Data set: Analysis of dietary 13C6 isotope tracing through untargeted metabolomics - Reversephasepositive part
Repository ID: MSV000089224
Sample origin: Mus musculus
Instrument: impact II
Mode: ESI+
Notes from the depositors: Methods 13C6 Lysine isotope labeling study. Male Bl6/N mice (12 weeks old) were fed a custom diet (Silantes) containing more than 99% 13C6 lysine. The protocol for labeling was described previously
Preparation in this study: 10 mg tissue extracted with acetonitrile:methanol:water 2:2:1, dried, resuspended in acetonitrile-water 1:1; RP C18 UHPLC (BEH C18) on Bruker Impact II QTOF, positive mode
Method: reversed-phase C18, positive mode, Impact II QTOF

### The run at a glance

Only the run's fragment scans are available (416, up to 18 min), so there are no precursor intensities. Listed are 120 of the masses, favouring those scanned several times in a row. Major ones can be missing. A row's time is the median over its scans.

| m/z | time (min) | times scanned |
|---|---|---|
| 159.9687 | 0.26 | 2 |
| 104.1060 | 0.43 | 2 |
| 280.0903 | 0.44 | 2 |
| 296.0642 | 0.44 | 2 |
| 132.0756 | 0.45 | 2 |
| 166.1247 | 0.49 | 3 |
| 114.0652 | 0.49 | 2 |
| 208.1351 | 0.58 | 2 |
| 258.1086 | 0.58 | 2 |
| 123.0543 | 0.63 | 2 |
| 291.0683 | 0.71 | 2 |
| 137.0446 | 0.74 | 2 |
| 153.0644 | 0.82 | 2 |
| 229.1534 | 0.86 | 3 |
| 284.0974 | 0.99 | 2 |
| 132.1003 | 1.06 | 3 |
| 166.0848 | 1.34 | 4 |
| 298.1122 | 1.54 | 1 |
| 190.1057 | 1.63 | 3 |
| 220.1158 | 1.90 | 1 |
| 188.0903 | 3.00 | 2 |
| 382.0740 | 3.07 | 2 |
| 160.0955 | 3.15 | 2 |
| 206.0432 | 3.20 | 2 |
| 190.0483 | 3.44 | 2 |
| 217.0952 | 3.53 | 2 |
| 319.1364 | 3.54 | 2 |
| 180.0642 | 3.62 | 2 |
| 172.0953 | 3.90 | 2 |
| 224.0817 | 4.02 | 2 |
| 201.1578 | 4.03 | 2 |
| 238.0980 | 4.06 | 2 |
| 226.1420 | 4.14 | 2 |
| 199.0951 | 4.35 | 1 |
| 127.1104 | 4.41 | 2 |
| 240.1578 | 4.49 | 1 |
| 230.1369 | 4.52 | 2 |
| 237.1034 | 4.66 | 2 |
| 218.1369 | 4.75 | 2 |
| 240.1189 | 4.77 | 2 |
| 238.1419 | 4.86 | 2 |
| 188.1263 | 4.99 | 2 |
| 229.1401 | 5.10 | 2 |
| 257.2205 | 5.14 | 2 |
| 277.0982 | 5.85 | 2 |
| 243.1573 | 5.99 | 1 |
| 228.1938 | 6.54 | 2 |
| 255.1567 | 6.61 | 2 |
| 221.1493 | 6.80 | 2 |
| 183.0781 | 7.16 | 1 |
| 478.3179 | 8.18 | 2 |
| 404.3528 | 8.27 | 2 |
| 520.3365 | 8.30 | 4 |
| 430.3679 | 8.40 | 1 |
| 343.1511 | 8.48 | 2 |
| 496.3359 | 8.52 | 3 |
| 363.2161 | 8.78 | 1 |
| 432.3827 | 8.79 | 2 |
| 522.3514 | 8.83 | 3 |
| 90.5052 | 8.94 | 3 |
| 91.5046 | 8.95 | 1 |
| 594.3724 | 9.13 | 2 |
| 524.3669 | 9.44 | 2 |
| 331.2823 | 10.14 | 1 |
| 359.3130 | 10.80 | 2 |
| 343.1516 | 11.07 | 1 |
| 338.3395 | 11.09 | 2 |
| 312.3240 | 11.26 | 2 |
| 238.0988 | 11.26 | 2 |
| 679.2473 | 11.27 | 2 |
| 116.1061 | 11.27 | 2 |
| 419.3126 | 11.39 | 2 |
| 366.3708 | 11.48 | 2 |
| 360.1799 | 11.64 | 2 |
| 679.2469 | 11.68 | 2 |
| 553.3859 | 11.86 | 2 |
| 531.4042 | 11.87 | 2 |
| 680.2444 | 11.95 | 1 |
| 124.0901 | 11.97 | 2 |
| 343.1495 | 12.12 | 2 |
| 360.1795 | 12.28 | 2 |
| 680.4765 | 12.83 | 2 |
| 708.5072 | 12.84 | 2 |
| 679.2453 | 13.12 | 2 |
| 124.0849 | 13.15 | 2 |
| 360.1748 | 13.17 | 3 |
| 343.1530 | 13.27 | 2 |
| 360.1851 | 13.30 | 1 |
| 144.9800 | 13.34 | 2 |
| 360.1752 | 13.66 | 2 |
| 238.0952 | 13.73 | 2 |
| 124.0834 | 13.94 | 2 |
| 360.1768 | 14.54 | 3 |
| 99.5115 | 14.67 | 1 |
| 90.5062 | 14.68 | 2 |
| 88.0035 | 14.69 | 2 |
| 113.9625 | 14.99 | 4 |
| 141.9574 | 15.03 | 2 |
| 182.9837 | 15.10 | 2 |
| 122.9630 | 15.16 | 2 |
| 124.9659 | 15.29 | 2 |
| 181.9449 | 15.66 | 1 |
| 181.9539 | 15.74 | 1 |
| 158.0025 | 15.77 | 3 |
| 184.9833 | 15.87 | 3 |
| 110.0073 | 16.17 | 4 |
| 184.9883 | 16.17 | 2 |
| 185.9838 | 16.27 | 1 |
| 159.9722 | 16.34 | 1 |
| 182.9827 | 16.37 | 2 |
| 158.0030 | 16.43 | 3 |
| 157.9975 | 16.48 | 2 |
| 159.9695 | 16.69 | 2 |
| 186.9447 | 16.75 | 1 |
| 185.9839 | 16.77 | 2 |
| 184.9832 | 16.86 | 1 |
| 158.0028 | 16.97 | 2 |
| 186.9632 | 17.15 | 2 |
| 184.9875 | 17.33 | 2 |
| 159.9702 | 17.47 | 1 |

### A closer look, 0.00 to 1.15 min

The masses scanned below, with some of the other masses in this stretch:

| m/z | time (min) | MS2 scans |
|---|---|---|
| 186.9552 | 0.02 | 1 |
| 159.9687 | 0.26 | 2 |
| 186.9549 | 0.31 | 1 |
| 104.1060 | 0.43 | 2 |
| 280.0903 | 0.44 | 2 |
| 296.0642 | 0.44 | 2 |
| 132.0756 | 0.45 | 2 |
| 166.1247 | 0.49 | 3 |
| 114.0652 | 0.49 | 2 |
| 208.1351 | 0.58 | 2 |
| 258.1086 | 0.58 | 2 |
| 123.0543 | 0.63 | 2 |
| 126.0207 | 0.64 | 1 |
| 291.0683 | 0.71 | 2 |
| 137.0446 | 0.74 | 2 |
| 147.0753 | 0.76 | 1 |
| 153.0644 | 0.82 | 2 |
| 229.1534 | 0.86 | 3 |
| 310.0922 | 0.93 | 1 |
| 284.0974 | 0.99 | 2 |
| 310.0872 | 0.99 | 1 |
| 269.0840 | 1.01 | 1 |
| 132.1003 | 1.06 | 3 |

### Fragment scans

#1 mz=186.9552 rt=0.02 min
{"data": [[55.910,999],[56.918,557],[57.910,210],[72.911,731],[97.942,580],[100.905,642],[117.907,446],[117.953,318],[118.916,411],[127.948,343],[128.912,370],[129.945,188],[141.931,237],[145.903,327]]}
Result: Reads as inorganic or metal-containing ion.

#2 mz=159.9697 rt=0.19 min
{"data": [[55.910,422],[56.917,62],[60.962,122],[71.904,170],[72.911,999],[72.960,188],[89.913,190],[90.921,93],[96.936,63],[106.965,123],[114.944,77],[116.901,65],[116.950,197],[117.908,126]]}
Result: Reads as inorganic or metal-containing ion.

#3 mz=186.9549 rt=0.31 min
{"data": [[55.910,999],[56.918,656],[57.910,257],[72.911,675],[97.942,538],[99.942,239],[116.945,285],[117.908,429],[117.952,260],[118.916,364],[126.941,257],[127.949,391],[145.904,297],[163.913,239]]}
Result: Reads as inorganic or metal-containing ion.

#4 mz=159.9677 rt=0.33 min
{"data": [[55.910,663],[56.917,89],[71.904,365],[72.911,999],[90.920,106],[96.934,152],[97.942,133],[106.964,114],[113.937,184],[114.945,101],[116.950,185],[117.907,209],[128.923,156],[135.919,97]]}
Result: Reads as inorganic or metal-containing ion.

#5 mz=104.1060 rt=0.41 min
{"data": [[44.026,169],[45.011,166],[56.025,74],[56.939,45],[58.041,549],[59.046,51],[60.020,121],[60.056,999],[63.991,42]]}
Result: [M]+ of C5H14NO, probably Choline, C[N+](C)(C)CCO. Class: Organonitrogen compounds. This scan alone may not settle the call.
Structure candidates for C5H14NO [M]+, most likely first: Choline, C[N+](C)(C)CCO: 80%; something else: 20%

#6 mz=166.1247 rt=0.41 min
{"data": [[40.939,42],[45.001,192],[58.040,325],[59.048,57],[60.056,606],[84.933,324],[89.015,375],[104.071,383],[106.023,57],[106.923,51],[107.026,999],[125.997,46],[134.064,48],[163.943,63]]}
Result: Formula: undetermined. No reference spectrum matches.

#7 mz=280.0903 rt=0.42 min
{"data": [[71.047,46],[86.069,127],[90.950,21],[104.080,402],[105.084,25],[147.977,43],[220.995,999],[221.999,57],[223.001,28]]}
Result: The ion is C8H20NNaO6P+. This scan alone may not settle the call. Much of the strong signal is not assigned to this ion.

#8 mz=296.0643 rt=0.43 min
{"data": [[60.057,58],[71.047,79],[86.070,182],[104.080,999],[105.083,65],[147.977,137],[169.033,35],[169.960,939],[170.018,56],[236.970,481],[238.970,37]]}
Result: The ion is C8H20KNO6P+. This scan alone may not settle the call. Much of the strong signal is not assigned to this ion.

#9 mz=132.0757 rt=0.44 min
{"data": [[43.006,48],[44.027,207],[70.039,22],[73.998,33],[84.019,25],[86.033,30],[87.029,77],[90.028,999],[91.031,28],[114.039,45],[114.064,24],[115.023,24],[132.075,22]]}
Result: Ion formula probably C4H10N3O2+.

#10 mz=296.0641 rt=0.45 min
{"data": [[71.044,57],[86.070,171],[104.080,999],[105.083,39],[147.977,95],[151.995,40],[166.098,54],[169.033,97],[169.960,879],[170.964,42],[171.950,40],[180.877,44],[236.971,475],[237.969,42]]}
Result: Ion formula probably C8H20KNO6P+. This scan alone may not settle the call. Much of the strong signal is not assigned to this ion.

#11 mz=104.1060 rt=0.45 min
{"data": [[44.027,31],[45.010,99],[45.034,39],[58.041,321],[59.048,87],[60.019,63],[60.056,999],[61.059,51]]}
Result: [M]+ of C5H14NO, probably Choline, C[N+](C)(C)CCO. Class: Organonitrogen compounds. This scan alone may not settle the call.
Peak assignments: 59.048 C3H7O+ (C2H7N lost)
Structure candidates for C5H14NO [M]+, most likely first: Choline, C[N+](C)(C)CCO: 85%; something else: 15%

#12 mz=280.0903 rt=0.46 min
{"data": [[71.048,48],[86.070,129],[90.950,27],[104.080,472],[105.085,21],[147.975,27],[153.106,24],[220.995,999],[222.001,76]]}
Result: The ion is C8H20NNaO6P+. This scan alone may not settle the call.

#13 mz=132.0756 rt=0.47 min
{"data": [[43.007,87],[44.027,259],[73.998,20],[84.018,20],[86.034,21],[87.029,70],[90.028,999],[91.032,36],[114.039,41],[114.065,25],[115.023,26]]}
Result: Ion formula probably C4H10N3O2+.

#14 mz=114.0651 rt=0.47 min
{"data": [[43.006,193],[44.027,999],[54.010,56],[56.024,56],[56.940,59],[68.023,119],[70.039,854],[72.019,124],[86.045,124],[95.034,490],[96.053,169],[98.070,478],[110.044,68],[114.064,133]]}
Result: Ion C4H8N3O+, likely [M+H]+ of C4H7N3O; structure open.

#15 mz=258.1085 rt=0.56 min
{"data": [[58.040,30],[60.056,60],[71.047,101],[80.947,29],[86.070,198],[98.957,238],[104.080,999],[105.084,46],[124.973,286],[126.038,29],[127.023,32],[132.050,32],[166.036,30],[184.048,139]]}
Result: Ion formula probably C8H21NO6P+. This scan alone may not settle the call. Much of the strong signal is not assigned to this ion.

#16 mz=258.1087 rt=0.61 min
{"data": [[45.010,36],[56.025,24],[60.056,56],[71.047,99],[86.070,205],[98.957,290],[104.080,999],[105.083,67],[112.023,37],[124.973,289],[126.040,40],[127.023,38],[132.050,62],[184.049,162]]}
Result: The ion is C8H21NO6P+. This scan alone may not settle the call. Much of the strong signal is not assigned to this ion.

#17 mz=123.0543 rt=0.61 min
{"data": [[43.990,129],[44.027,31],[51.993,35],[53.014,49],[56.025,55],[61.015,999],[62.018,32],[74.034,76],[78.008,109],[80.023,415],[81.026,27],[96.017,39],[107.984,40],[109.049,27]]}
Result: The ion is C6H7N2O+. This scan alone may not settle the call. Much of the strong signal is not assigned to this ion.

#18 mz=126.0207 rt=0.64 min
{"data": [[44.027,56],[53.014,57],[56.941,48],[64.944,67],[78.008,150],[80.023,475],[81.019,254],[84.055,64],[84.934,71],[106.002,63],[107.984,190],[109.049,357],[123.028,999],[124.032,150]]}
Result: Ion formula probably C2H8NO3S+. This scan alone may not settle the call. Much of the strong signal is not assigned to this ion.

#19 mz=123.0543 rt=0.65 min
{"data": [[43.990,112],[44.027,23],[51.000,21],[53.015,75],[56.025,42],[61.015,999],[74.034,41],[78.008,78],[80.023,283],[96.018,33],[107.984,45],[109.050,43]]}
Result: The ion is C6H7N2O+. This scan alone may not settle the call. Much of the strong signal is not assigned to this ion.

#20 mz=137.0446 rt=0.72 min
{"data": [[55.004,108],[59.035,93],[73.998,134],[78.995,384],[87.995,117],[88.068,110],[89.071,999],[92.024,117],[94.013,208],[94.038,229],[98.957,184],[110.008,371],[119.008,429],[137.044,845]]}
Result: The ion is C5H5N4O+. This scan alone may not settle the call.

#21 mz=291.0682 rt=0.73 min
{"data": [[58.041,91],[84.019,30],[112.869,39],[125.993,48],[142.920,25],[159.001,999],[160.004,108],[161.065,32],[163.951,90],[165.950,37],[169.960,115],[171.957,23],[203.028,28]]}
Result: [M+Na]+ of C10H12N4O5; best candidate, uncertain: Inosine, O=c1nc[nH]c2c1ncn2C1OC(CO)C(O)C1O. Class: Purine nucleosides. This scan alone may not settle the call.
Peak assignments: 159.001 C2H4N2NaO5+ (C8H8N2 lost); 125.993 C3N3O3+ (C7H12NNaO2 lost)
Structure candidates for C10H12N4O5 [M+Na]+, most likely first: Inosine, O=c1nc[nH]c2c1ncn2C1OC(CO)C(O)C1O: 68%; Allopurinol riboside, OCC1OC(n2ncc3c(O)ncnc32)C(O)C1O: 4%; something else: 28%

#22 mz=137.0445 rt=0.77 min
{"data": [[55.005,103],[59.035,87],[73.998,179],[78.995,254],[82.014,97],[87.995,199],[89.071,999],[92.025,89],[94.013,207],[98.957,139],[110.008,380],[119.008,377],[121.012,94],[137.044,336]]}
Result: Ion formula probably C5H5N4O+. This scan alone may not settle the call.

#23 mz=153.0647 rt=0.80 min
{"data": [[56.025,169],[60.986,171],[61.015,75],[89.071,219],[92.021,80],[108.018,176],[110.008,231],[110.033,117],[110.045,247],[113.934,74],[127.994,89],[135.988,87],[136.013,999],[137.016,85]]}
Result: The ion is C7H9N2O2+. This scan alone may not settle the call. Much of the strong signal is not assigned to this ion.

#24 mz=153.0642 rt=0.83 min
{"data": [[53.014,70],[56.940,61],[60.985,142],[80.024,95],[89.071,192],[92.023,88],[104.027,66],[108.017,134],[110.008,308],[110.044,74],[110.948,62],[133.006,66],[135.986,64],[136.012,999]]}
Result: Ion formula probably C7H9N2O2+. This scan alone may not settle the call. Much of the strong signal is not assigned to this ion.

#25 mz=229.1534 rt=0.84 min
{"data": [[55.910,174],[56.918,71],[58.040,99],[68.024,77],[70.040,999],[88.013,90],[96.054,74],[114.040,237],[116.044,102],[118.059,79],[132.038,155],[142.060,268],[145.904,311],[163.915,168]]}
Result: Ion formula probably C11H21N2O3+. This scan alone may not settle the call. Much of the strong signal is not assigned to this ion.

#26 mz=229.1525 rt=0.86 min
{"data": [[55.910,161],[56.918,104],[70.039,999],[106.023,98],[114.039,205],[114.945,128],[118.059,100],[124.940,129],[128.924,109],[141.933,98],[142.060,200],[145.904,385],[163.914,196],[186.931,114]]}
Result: Ion formula probably C11H21N2O3+. This scan alone may not settle the call. Much of the strong signal is not assigned to this ion.

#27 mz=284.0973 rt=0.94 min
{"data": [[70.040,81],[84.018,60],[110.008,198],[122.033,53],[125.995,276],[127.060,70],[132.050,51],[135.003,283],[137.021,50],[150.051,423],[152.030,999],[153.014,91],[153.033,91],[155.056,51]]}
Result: Ion C10H14N5O5+, likely [M+H]+ of C10H13N5O5; structure open. This scan alone may not settle the call.
Peak assignments: 155.056 C5H7N4O2+ (C5H7NO3 lost); 150.051 C3H8N3O4+ (C7H6N2O lost); 135.003 C2H3N2O5+ (C8H11N3 lost); 110.008 CH4NO5+ (C9H10N4 lost)
Structure candidates for C10H13N5O5 [M+H]+, most likely first: Guanosine, Nc1nc2c(ncn2C2OC(CO)C(O)C2O)c(=O)[nH]1: 31%; something else: 69%

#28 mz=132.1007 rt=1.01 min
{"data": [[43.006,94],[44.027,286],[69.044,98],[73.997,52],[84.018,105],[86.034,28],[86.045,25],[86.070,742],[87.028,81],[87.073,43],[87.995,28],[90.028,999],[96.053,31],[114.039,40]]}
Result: Ion formula probably C6H14NO2+. This scan alone may not settle the call. Much of the strong signal is not assigned to this ion.

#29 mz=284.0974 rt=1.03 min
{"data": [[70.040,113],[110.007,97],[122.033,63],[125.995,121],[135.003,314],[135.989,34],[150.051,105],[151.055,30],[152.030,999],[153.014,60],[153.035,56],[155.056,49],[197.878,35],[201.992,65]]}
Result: Ion C10H14N5O5+, likely [M+H]+ of C10H13N5O5; structure open. Class: Purine nucleosides. This scan alone may not settle the call.
Peak assignments: 155.056 C5H7N4O2+ (C5H7NO3 lost); 150.051 C3H8N3O4+ (C7H6N2O lost); 135.003 C2H3N2O5+ (C8H11N3 lost)
Structure candidates for C10H13N5O5 [M+H]+, most likely first: Guanosine, Nc1nc2c(ncn2C2OC(CO)C(O)C2O)c(=O)[nH]1: 35%; something else: 65%

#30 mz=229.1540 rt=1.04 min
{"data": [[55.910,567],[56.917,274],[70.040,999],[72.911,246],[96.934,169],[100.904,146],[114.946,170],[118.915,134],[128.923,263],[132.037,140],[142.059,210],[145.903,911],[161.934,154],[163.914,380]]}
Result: Ion formula probably C11H21N2O3+. This scan alone may not settle the call. Much of the strong signal is not assigned to this ion.

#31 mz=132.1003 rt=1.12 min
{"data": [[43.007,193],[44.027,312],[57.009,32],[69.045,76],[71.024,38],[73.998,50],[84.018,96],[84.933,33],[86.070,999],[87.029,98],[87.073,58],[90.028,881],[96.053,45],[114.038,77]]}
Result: Ion formula probably C6H14NO2+. This scan alone may not settle the call. Much of the strong signal is not assigned to this ion.

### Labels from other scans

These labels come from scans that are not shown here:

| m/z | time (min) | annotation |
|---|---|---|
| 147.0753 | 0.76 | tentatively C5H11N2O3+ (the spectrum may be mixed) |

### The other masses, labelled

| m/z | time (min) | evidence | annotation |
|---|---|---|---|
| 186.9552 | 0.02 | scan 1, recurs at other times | probably an inorganic or metal-containing ion (perhaps background, or a peak's tail) |
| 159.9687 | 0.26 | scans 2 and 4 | probably an inorganic or metal-containing ion |
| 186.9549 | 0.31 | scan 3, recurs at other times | probably an inorganic or metal-containing ion (perhaps background, or a peak's tail) |
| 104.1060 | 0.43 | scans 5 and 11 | likely Choline, C5H14NO [M]+ |
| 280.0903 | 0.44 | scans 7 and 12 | probably C8H20NNaO6P+ (the spectrum may be mixed) |
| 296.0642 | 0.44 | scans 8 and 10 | probably C8H20KNO6P+ (the spectrum may be mixed) |
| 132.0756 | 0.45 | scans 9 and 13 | tentatively C4H10N3O2+ |
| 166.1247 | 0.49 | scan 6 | unlabelled |
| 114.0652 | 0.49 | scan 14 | probably C4H7N3O [M+H]+ |
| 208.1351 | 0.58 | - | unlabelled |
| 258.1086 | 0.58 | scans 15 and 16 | tentatively C8H21NO6P+ (the spectrum may be mixed) |
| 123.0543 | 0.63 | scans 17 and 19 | probably C6H7N2O+ (the spectrum may be mixed) |
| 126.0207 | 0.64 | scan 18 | tentatively C2H8NO3S+ (the spectrum may be mixed) |
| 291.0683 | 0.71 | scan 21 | tentatively Inosine, C10H12N4O5 [M+Na]+ |
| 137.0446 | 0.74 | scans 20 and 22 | probably C5H5N4O+ |
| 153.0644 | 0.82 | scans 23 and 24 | probably C7H9N2O2+ (the spectrum may be mixed) |
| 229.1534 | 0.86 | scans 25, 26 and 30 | tentatively C11H21N2O3+ (the spectrum may be mixed) |
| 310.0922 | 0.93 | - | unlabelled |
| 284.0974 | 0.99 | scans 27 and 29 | probably C10H13N5O5 [M+H]+ |
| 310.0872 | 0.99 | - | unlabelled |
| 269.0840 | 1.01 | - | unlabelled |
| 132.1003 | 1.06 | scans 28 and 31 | tentatively C6H14NO2+ (the spectrum may be mixed) |